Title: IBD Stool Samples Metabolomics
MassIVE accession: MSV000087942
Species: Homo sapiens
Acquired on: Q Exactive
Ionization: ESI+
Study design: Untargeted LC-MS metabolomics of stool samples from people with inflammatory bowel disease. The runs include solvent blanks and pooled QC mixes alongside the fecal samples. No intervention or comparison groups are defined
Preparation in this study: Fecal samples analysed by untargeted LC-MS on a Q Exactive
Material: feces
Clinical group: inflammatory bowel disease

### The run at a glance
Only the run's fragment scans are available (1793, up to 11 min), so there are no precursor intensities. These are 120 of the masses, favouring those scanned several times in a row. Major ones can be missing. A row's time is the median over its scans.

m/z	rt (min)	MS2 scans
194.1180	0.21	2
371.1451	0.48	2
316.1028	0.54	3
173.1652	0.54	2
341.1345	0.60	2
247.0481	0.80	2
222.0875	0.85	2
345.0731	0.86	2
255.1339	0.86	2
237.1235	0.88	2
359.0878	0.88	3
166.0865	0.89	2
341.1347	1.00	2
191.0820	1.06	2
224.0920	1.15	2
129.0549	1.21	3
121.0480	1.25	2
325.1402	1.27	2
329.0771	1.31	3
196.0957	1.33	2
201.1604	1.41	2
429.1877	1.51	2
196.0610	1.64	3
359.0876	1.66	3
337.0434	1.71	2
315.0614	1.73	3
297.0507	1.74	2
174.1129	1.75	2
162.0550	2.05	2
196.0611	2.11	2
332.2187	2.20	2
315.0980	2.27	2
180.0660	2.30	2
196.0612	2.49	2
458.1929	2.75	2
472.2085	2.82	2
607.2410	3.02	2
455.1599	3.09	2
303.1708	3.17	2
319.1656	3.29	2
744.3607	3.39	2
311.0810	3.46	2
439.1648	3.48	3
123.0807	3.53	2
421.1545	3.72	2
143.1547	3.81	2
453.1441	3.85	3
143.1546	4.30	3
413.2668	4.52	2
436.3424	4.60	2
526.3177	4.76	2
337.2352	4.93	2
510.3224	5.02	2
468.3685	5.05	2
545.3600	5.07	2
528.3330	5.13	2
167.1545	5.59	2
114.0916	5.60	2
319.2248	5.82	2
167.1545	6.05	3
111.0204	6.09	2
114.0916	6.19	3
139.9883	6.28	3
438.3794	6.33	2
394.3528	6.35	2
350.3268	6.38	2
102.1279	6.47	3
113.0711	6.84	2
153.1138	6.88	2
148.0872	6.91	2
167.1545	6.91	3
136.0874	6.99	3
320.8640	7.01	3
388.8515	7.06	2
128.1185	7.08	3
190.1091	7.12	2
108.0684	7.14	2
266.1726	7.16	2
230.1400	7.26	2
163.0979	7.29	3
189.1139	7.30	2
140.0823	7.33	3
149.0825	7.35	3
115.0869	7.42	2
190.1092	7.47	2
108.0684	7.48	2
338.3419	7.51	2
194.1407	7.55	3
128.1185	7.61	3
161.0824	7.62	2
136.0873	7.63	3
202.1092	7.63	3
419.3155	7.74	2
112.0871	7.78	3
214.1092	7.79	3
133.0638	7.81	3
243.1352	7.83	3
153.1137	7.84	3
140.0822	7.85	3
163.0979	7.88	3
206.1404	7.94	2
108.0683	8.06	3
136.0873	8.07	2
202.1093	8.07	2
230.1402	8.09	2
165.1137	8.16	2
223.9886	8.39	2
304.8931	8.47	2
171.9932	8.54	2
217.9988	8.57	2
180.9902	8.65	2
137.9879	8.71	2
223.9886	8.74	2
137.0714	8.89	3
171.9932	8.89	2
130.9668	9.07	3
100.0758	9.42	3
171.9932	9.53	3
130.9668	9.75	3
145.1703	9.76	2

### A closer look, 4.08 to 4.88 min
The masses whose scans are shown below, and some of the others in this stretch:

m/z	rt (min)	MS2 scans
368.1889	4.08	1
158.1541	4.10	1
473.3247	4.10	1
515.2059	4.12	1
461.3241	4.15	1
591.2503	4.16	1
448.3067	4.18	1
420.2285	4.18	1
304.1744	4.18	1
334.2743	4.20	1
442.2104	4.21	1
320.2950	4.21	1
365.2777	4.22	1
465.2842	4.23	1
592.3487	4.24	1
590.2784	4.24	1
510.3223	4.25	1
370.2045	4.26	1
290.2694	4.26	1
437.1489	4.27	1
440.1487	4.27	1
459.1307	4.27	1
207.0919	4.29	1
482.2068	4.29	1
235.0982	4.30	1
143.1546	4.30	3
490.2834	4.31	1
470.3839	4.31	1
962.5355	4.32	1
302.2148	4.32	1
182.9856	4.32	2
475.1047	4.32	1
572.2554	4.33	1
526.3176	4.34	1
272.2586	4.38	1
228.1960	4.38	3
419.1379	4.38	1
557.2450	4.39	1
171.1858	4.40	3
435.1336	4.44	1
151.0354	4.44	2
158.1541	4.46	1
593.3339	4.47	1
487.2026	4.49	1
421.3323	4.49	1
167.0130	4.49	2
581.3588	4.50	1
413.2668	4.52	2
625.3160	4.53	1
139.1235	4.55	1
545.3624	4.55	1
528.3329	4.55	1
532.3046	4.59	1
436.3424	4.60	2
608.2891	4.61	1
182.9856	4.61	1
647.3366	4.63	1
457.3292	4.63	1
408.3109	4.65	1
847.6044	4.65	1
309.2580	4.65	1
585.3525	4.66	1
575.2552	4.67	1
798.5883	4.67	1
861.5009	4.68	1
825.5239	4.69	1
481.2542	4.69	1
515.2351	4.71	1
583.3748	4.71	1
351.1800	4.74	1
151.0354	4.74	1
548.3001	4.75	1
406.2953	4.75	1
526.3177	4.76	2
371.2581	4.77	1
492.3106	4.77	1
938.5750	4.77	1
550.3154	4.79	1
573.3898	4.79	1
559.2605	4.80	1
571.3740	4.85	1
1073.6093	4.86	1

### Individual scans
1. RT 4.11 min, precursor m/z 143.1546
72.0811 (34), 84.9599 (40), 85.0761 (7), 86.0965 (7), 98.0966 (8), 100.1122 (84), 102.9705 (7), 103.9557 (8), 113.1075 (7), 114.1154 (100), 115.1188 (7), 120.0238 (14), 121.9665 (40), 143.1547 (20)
Likely formula C8H18N2 ([M+H]+, ion C8H19N2+).
Peaks: m/z 143.1547 precursor; m/z 113.1075 C6H13N2+; m/z 100.1122 C6H14N+; m/z 98.0966 C6H12N+; m/z 86.0965 C5H12N+; m/z 85.0761 C4H9N2+; m/z 72.0811 C4H10N+

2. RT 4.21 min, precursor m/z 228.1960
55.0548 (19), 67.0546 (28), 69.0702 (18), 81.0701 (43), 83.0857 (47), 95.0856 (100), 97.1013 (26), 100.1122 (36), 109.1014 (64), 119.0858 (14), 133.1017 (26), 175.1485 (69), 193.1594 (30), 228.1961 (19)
Composition C13H26NO2+; not identified further.
Peaks: m/z 228.1961 precursor; m/z 193.1594 C13H21O+; m/z 175.1485 C13H19+; m/z 133.1017 C10H13+; m/z 119.0858 C9H11+; m/z 109.1014 C8H13+; m/z 100.1122 C6H14N+; m/z 97.1013 C7H13+; m/z 95.0856 C7H11+; m/z 83.0857 C6H11+; m/z 81.0701 C6H9+; m/z 69.0702 C5H9+; m/z 67.0546 C5H7+; m/z 55.0548 C4H7+

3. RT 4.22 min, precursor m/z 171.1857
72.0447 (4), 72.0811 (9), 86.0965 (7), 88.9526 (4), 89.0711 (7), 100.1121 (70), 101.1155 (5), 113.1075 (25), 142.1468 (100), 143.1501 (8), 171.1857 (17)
Likely formula C10H22N2 ([M+H]+, ion C10H23N2+).
Peaks: m/z 171.1857 precursor; m/z 113.1075 C6H13N2+; m/z 100.1121 C6H14N+; m/z 86.0965 C5H12N+; m/z 72.0811 C4H10N+
Chance of each structure for C10H22N2 [M+H]+: N,N,N',N'-tetraethylethene-1,2-diamine, CCN(C=CN(CC)CC)CC (17%); not listed (83%)

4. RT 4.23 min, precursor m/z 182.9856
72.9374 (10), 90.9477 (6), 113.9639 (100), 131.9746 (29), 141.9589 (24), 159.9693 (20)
Reads as inorganic or metal-containing ion.

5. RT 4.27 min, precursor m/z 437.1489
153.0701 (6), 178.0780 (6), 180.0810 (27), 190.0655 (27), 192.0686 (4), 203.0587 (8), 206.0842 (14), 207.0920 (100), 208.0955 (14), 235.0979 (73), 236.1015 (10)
Neutral formula C22H21ClN6O2 ([M+H]+); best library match Losartan carboxylic acid, SMILES CCCCc1nc(Cl)c(C(=O)O)n1Cc1ccc(-c2ccccc2-c2nn[nH]n2)cc1. A positional isomer or stereoisomer could give the same spectrum.
Peaks: m/z 235.0979 C14H11N4+ (*Cc1ccc(-c2ccccc2-c2nn[nH]n2)cc1); m/z 207.0920 C14H11N2+; m/z 206.0842 C14H10N2+•; m/z 203.0587 C8H12ClN2O2+ (*n1c(CCCC)nc(Cl)c1C(=O)O); m/z 190.0655 C14H8N+; m/z 180.0810 C13H10N+; m/z 153.0701 C12H9+

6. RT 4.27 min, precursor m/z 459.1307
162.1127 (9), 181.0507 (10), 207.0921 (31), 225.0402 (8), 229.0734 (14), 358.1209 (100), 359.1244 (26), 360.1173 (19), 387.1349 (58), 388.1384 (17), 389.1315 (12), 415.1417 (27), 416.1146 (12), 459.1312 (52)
Appears at about the same time as scan 5, and together they fit one molecule, C22H21ClN6O2, as [M+H]+ there and [M+Na]+ here. Losartan carboxylic acid, CCCCc1nc(Cl)c(C(=O)O)n1Cc1ccc(-c2ccccc2-c2nn[nH]n2)cc1; C22H21ClN6O2, [M+Na]+. No standard was run.
Peaks: m/z 459.1312 precursor; m/z 415.1417 C21H21ClN6Na+
Chance of each structure for C22H21ClN6O2 [M+Na]+: Losartan carboxylic acid, CCCCc1nc(Cl)c(C(=O)O)n1Cc1ccc(-c2ccccc2-c2nn[nH]n2)cc1 (99%); not listed (1%)

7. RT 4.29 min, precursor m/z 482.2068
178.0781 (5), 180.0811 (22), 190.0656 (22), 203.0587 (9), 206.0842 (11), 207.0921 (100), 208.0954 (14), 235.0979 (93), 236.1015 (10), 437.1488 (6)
Best ion formula, uncertain: C24H29ClN7O2+.
Peaks: m/z 437.1488 C22H22ClN6O2+; m/z 235.0979 C14H11N4+; m/z 207.0921 C14H11N2+; m/z 206.0842 C14H10N2+•; m/z 203.0587 C8H12ClN2O2+; m/z 190.0656 C14H8N+; m/z 180.0811 C13H10N+

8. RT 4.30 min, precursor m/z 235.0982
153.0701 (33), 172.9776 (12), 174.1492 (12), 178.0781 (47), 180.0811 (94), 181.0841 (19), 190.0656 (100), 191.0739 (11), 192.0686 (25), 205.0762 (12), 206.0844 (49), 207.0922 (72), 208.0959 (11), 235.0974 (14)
Likely formula C14H10N4 ([M+H]+, ion C14H11N4+).

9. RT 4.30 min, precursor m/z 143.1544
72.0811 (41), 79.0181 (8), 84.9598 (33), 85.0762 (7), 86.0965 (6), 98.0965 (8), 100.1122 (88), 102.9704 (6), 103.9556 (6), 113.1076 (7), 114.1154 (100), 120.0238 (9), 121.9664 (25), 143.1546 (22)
Likely formula C8H18N2 ([M+H]+, ion C8H19N2+).
Peaks: m/z 143.1546 precursor; m/z 113.1076 C6H13N2+; m/z 100.1122 C6H14N+; m/z 98.0965 C6H12N+; m/z 86.0965 C5H12N+; m/z 85.0762 C4H9N2+; m/z 72.0811 C4H10N+

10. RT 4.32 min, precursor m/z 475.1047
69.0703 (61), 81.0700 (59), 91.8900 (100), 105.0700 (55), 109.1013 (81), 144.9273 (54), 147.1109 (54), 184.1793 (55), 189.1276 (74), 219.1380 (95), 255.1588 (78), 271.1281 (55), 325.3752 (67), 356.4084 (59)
Comes out with scan 5, and the two masses fit one molecule, C22H21ClN6O2, as [M+H]+ there and [M+K]+ here. That would make the ion C22H21ClKN6O2+.

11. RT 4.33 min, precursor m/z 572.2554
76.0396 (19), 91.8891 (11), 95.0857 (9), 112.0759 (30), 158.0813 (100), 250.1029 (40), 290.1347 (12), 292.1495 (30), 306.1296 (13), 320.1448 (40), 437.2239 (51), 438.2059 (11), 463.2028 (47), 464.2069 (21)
Best ion formula, uncertain: C33H35FN3O5+.
Peaks: m/z 438.2059 C29H28NO3+; m/z 292.1495 C20H19FN+; m/z 290.1347 C20H17FN+; m/z 250.1029 C17H13FN+; m/z 158.0813 C7H12NO3+; m/z 112.0759 C6H10NO+; m/z 95.0857 C7H11+; m/z 76.0396 C2H6NO2+

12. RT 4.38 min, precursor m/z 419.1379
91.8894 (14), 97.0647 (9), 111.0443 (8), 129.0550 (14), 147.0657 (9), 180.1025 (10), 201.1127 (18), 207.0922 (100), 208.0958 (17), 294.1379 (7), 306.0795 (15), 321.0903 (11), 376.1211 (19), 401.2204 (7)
Tentatively Losartan carboxylic acid, CCCCc1nc(Cl)c(C(=O)O)n1Cc1ccc(-c2ccccc2-c2nn[nH]n2)cc1 (C22H21ClN6O2, [M+H-H2O]+).
Peaks: m/z 321.0903 C18H14ClN4+; m/z 306.0795 C18H13ClN3+; m/z 207.0922 C14H11N2+; m/z 97.0647 C6H9O+
Chance of each structure for C22H21ClN6O2 [M+H-H2O]+: Losartan carboxylic acid, CCCCc1nc(Cl)c(C(=O)O)n1Cc1ccc(-c2ccccc2-c2nn[nH]n2)cc1 (56%); not listed (44%)

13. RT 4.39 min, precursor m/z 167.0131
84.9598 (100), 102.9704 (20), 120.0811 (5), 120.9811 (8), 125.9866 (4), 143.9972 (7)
Reads as inorganic or metal-containing ion.

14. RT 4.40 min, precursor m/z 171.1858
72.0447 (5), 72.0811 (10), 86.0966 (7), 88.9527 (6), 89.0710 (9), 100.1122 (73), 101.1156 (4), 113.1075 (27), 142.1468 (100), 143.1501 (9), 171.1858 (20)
Likely formula C10H22N2 ([M+H]+, ion C10H23N2+).
Peaks: m/z 171.1858 precursor; m/z 113.1075 C6H13N2+; m/z 100.1122 C6H14N+; m/z 86.0966 C5H12N+; m/z 72.0811 C4H10N+
Chance of each structure for C10H22N2 [M+H]+: N,N,N',N'-tetraethylethene-1,2-diamine, CCN(C=CN(CC)CC)CC (17%); not listed (83%)

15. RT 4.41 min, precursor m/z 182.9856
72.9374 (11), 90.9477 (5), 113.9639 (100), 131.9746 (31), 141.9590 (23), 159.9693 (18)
Reads as inorganic or metal-containing ion.

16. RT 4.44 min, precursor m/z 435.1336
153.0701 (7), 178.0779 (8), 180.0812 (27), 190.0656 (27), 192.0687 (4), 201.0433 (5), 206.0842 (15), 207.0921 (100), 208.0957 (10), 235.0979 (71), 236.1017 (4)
Likely formula C22H19ClN6O2 ([M+H]+, ion C22H20ClN6O2+).
Peaks: m/z 235.0979 C14H11N4+; m/z 207.0921 C14H11N2+; m/z 206.0842 C14H10N2+•; m/z 201.0433 C8H10ClN2O2+; m/z 190.0656 C14H8N+; m/z 180.0812 C13H10N+; m/z 153.0701 C12H9+

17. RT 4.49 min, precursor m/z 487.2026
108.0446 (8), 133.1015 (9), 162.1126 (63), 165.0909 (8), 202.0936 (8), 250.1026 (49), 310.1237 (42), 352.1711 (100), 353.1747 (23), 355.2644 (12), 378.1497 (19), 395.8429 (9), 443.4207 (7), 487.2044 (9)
Likely formula C29H27FN2O4 ([M+H]+, ion C29H28FN2O4+). A better scan would help confirm this.
Peaks: m/z 487.2044 precursor; m/z 250.1026 C17H13FN+; m/z 165.0909 C10H13O2+; m/z 162.1126 C7H16NO3+; m/z 108.0446 C6H6NO+
Chance of each structure for C29H27FN2O4 [M+H]+: CC(C)c1c(C(=O)Nc2ccc(O)cc2)c(-c2ccccc2)c(-c2ccc(F)cc2)n1CCC(=O)O (in silico) (18%); not listed (82%)

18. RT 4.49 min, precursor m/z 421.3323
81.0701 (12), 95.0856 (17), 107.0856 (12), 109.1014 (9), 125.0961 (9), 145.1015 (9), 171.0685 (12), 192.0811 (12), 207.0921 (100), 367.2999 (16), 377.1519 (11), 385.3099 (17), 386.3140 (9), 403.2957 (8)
Best ion formula, uncertain: C26H45O4+. A better scan would help confirm this. Some main peaks are unassigned, so the spectrum may be mixed.

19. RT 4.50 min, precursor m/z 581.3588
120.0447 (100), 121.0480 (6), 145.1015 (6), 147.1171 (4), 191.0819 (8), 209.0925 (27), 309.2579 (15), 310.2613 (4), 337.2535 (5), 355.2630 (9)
Best ion formula, uncertain: C34H49N2O6+.
Peaks: m/z 355.2630 C24H35O2+; m/z 337.2535 C24H33O+; m/z 309.2579 C23H33+; m/z 209.0925 C10H13N2O3+; m/z 191.0819 C10H11N2O2+; m/z 147.1171 C11H15+; m/z 145.1015 C11H13+; m/z 120.0447 C7H6NO+

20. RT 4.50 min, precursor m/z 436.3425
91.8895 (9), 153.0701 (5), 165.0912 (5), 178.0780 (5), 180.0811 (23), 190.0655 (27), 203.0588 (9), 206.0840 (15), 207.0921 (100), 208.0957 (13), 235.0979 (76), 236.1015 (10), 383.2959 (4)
Best ion formula, uncertain: C26H46NO4+. A better scan would help confirm this.

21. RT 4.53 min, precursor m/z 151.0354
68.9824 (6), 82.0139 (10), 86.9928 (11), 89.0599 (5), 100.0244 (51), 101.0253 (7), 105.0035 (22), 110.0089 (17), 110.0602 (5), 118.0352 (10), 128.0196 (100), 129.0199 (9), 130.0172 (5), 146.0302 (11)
Reads as magnesium adduct ion (MgC5H7N2O2+).

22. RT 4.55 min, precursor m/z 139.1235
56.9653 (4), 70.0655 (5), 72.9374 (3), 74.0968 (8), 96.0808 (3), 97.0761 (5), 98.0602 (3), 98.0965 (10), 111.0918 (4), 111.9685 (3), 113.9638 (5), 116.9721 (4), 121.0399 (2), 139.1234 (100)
Best ion formula, uncertain: C8H15N2+. A better scan would help confirm this.

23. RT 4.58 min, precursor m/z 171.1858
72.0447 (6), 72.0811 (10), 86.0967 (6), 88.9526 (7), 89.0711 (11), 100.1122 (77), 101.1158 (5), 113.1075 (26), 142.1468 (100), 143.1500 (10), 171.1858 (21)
Likely formula C10H22N2 ([M+H]+, ion C10H23N2+).
Peaks: m/z 171.1858 precursor; m/z 113.1075 C6H13N2+; m/z 100.1122 C6H14N+; m/z 86.0967 C5H12N+; m/z 72.0811 C4H10N+
Chance of each structure for C10H22N2 [M+H]+: N,N,N',N'-tetraethylethene-1,2-diamine, CCN(C=CN(CC)CC)CC (17%); not listed (83%)

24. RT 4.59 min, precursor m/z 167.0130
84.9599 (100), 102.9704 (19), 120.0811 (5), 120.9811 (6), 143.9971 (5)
Reads as inorganic or metal-containing ion.

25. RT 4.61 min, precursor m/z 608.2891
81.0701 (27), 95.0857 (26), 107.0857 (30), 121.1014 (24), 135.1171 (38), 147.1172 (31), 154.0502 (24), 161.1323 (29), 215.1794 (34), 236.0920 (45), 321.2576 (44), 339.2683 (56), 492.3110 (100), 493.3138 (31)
Likely formula C31H45NO9S ([M+H]+, ion C31H46NO9S+).
Peaks: m/z 492.3110 C28H44O7+•; m/z 339.2683 C24H35O+; m/z 321.2576 C24H33+; m/z 236.0920 C12H14NO4+; m/z 215.1794 C16H23+; m/z 161.1323 C12H17+; m/z 154.0502 C7H8NO3+; m/z 147.1172 C11H15+; m/z 135.1171 C10H15+; m/z 121.1014 C9H13+; m/z 107.0857 C8H11+; m/z 95.0857 C7H11+; m/z 81.0701 C6H9+
Chance of each structure for C31H45NO9S [M+H]+: CC(CCC(=O)Nc1ccc(O)c(C(=O)O)c1)C1CCC2C3CCC4CC(OS(=O)(=O)O)CCC4(C)C3CC(O)C12C (in silico) (21%); not listed (79%)

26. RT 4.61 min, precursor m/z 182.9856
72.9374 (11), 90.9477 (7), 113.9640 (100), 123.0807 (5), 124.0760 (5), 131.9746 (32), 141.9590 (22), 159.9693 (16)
Reads as inorganic or metal-containing ion.

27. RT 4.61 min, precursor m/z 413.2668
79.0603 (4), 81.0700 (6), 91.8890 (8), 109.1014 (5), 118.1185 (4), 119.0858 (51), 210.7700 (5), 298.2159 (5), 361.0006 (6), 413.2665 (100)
Best ion formula, uncertain: C24H38NaO4+.
Peaks: m/z 413.2665 precursor; m/z 119.0858 C9H11+; m/z 109.1014 C8H13+; m/z 81.0700 C6H9+

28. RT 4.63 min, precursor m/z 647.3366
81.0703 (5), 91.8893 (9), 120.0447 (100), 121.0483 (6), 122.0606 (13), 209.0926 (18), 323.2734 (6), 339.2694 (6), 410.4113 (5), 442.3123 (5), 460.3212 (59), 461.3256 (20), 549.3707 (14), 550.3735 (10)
By mass alone: 122.0606 C7H8NO+, 81.0703 C6H9+. No formula scored well. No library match.

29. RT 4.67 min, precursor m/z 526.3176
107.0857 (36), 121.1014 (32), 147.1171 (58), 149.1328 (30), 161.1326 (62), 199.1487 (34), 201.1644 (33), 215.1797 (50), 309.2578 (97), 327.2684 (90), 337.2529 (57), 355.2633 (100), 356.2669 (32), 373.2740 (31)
Likely formula C31H45NO7 ([M+H-H2O]+, ion C31H44NO6+). A better scan would help confirm this.
Peaks: m/z 373.2740 C24H37O3+; m/z 355.2633 C24H35O2+; m/z 337.2529 C24H33O+; m/z 327.2684 C23H35O+; m/z 309.2578 C23H33+; m/z 215.1797 C16H23+; m/z 201.1644 C15H21+; m/z 199.1487 C15H19+; m/z 161.1326 C12H17+; m/z 149.1328 C11H17+; m/z 147.1171 C11H15+; m/z 121.1014 C9H13+; m/z 107.0857 C8H11+
Chance of each structure for C31H45NO7 [M+H-H2O]+: CC(CCC(=O)Nc1ccc(O)c(C(=O)O)c1)C1CCC2C3C(O)CC4CC(O)CCC4(C)C3CC(O)C12C (in silico) (14%); not listed (86%)

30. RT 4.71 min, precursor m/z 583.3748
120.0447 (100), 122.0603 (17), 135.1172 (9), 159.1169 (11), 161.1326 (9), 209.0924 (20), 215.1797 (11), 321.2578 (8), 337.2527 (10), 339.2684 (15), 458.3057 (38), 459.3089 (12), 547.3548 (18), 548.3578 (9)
Likely formula C34H50N2O6 ([M+H]+, ion C34H51N2O6+). Class: Steroids and steroid derivatives.
Peaks: m/z 547.3548 C34H47N2O4+; m/z 458.3057 C31H40NO2+; m/z 339.2684 C24H35O+; m/z 337.2527 C24H33O+; m/z 321.2578 C24H33+; m/z 215.1797 C16H23+; m/z 209.0924 C10H13N2O3+; m/z 161.1326 C12H17+; m/z 159.1169 C12H15+; m/z 135.1172 C10H15+; m/z 122.0603 C7H8NO+; m/z 120.0447 C7H6NO+

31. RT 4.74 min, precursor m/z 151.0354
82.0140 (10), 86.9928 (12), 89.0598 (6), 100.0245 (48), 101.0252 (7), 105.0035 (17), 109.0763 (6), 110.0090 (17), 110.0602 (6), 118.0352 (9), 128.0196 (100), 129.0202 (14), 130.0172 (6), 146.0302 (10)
Reads as magnesium adduct ion (MgC5H7N2O2+).

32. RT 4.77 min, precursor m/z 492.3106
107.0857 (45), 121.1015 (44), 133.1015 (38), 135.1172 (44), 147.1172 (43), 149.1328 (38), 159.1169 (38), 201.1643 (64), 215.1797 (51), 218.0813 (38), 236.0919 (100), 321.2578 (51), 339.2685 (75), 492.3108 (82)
Likely formula C31H45NO6 ([M+H-2H2O]+, ion C31H42NO4+).
Peaks: m/z 492.3108 precursor; m/z 339.2685 C24H35O+; m/z 321.2578 C24H33+; m/z 236.0919 C12H14NO4+; m/z 218.0813 C12H12NO3+; m/z 215.1797 C16H23+; m/z 201.1643 C15H21+; m/z 159.1169 C12H15+; m/z 149.1328 C11H17+; m/z 147.1172 C11H15+; m/z 135.1172 C10H15+; m/z 133.1015 C10H13+; m/z 121.1015 C9H13+; m/z 107.0857 C8H11+
Chance of each structure for C31H45NO6 [M+H-2H2O]+: CC(CCC(=O)Nc1ccc(O)c(C(=O)O)c1)C1CCC2C3CCC4CC(O)CCC4(C)C3CC(O)C12C (in silico) (12%); CC(CCC(=O)Nc1ccc(O)c(C(=O)O)c1)C1CCC2C3C(O)CC4CC(O)CCC4(C)C3CCC12C (5%); not listed (83%)

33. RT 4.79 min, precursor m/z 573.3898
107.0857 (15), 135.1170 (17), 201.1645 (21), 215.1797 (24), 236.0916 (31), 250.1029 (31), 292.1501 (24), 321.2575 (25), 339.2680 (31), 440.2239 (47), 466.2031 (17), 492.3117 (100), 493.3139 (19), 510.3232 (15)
Likely formula C33H49NO6 ([M+NH4]+, ion C33H53N2O6+).
Peaks: m/z 510.3232 C31H44NO5+; m/z 492.3117 C31H42NO4+; m/z 339.2680 C24H35O+; m/z 321.2575 C24H33+; m/z 236.0916 C12H14NO4+; m/z 215.1797 C16H23+; m/z 201.1645 C15H21+; m/z 135.1170 C10H15+; m/z 107.0857 C8H11+

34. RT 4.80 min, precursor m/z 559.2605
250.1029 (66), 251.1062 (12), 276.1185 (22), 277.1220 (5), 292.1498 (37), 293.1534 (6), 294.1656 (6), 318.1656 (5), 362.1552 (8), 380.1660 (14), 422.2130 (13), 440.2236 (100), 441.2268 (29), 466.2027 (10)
Likely formula C33H35FN2O5 ([M+H]+, ion C33H36FN2O5+). Class: Pyrroles.
Peaks: m/z 318.1656 C22H21FN+; m/z 294.1656 C20H21FN+; m/z 292.1498 C20H19FN+; m/z 276.1185 C19H15FN+; m/z 250.1029 C17H13FN+

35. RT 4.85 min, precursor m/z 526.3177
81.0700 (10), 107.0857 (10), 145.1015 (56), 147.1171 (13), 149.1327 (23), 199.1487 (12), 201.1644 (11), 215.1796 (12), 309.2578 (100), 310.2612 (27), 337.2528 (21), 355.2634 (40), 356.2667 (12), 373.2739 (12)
Best ion formula, uncertain: C31H44NO6+. A better scan would help confirm this.
Peaks: m/z 373.2739 C24H37O3+; m/z 355.2634 C24H35O2+; m/z 337.2528 C24H33O+; m/z 309.2578 C23H33+; m/z 215.1796 C16H23+; m/z 201.1644 C15H21+; m/z 199.1487 C15H19+; m/z 149.1327 C11H17+; m/z 147.1171 C11H15+; m/z 145.1015 C11H13+; m/z 107.0857 C8H11+; m/z 81.0700 C6H9+

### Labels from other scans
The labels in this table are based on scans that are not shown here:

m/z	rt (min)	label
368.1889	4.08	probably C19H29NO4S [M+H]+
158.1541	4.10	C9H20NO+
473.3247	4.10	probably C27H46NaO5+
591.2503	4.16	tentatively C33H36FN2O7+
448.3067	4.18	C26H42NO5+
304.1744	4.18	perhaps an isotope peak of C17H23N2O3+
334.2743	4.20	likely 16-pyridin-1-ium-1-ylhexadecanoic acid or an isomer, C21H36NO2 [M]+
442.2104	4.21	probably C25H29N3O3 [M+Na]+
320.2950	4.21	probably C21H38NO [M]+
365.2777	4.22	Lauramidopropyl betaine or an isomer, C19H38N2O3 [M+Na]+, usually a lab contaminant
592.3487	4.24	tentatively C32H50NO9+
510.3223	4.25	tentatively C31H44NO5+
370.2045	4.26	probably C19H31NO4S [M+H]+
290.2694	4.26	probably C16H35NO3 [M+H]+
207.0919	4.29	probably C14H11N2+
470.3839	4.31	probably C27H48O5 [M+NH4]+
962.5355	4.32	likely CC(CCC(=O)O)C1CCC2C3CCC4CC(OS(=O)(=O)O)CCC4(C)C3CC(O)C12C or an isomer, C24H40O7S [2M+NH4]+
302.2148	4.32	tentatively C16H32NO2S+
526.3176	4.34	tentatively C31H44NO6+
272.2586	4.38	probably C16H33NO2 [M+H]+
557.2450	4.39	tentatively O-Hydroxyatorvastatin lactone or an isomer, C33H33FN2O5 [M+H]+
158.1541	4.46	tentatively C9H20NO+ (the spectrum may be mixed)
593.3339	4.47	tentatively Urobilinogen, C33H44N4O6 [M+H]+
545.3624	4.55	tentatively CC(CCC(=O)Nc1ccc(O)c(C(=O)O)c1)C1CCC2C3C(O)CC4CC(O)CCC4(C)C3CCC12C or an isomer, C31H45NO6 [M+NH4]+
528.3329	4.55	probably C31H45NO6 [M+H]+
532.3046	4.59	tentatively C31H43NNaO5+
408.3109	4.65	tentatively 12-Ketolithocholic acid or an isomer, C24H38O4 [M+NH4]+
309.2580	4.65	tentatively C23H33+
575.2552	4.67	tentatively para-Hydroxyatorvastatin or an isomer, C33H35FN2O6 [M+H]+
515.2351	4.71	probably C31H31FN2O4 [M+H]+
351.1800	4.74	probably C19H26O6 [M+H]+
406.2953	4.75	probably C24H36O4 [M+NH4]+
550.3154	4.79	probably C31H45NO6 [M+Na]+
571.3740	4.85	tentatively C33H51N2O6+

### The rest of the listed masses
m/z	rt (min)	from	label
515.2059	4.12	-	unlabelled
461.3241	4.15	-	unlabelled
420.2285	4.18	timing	probably [M+H]+ of the molecule that gives 442.2104 (C25H29N3O3)
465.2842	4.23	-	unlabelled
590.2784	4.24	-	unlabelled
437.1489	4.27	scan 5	putatively Losartan carboxylic acid, C22H21ClN6O2 [M+H]+
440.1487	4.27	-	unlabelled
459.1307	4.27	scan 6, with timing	probably [M+Na]+ of the molecule that gives 437.1489 (putatively Losartan carboxylic acid)
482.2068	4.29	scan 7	tentatively C24H29ClN7O2+
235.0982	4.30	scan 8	probably C14H10N4 [M+H]+
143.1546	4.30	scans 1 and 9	probably C8H18N2 [M+H]+
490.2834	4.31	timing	probably [M+NH4]+ of the molecule that gives 962.5355 (C24H40O7S)
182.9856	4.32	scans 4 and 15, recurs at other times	probably an inorganic or metal-containing ion (perhaps background, or a peak's tail)
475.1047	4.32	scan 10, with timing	probably [M+K]+ of the molecule that gives 437.1489 (putatively Losartan carboxylic acid)
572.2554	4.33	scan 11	tentatively C33H35FN3O5+
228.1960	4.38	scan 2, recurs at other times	C13H26NO2+ (perhaps background, or a peak's tail)
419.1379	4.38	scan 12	tentatively Losartan carboxylic acid, C22H21ClN6O2 [M+H-H2O]+
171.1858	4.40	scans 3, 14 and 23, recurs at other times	probably C10H22N2 [M+H]+ (perhaps background, or a peak's tail)
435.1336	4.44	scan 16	probably C22H19ClN6O2 [M+H]+
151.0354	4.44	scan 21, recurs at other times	probably a magnesium adduct ion (perhaps background, or a peak's tail)
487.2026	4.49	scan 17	probably C29H27FN2O4 [M+H]+
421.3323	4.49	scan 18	tentatively C26H45O4+ (the spectrum may be mixed)
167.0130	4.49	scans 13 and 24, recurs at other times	probably an inorganic or metal-containing ion (perhaps background, or a peak's tail)
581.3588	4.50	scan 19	tentatively C34H49N2O6+
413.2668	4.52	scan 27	tentatively C24H38NaO4+
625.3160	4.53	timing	probably [M+NH4]+ of the molecule that gives 608.2891 (C31H45NO9S)
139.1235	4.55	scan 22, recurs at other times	tentatively C8H15N2+ (perhaps background, or a peak's tail)
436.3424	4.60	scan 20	tentatively C26H46NO4+
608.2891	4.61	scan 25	probably C31H45NO9S [M+H]+
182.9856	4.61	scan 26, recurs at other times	probably an inorganic or metal-containing ion (perhaps background, or a peak's tail)
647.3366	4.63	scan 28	unlabelled
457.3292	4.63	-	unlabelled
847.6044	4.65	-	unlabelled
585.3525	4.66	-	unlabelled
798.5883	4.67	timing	probably [2M+NH4]+ of the molecule that gives 408.3109 (tentatively 12-Ketolithocholic acid or an isomer)
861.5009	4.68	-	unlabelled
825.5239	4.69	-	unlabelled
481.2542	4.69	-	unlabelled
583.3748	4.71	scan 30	probably C34H50N2O6 [M+H]+
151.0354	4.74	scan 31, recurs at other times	probably a magnesium adduct ion (perhaps background, or a peak's tail)
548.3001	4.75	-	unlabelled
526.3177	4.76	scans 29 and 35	probably C31H45NO7 [M+H-H2O]+
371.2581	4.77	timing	probably [M+H-H2O]+ of the molecule that gives 406.2953 (C24H36O4)
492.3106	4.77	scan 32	probably C31H45NO6 [M+H-2H2O]+
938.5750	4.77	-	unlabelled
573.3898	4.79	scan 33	probably C33H49NO6 [M+NH4]+
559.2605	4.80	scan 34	probably C33H35FN2O5 [M+H]+
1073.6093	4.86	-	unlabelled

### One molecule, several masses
- At 4.21 min, 2 masses probably come from one molecule, C25H29N3O3: 442.2104 [M+Na]+ and 420.2285 [M+H]+.
- At 4.27 min, 3 masses probably come from one molecule, putatively Losartan carboxylic acid (C22H21ClN6O2): 437.1489 [M+H]+, 459.1307 [M+Na]+ and 475.1047 [M+K]+.
- At 4.32 min, 2 masses probably come from one molecule, likely CC(CCC(=O)O)C1CCC2C3CCC4CC(OS(=O)(=O)O)CCC4(C)C3CC(O)C12C or an isomer (C24H40O7S): 962.5355 [2M+NH4]+ and 490.2834 [M+NH4]+.
- At 4.61 min, 2 masses probably come from one molecule, C31H45NO9S: 608.2891 [M+H]+ and 625.3160 [M+NH4]+.
- At 4.65 min, 2 masses probably come from one molecule, tentatively 12-Ketolithocholic acid or an isomer (C24H38O4): 408.3109 [M+NH4]+ and 798.5883 [2M+NH4]+.
- At 4.75 min, 2 masses probably come from one molecule, C24H36O4: 406.2953 [M+NH4]+ and 371.2581 [M+H-H2O]+.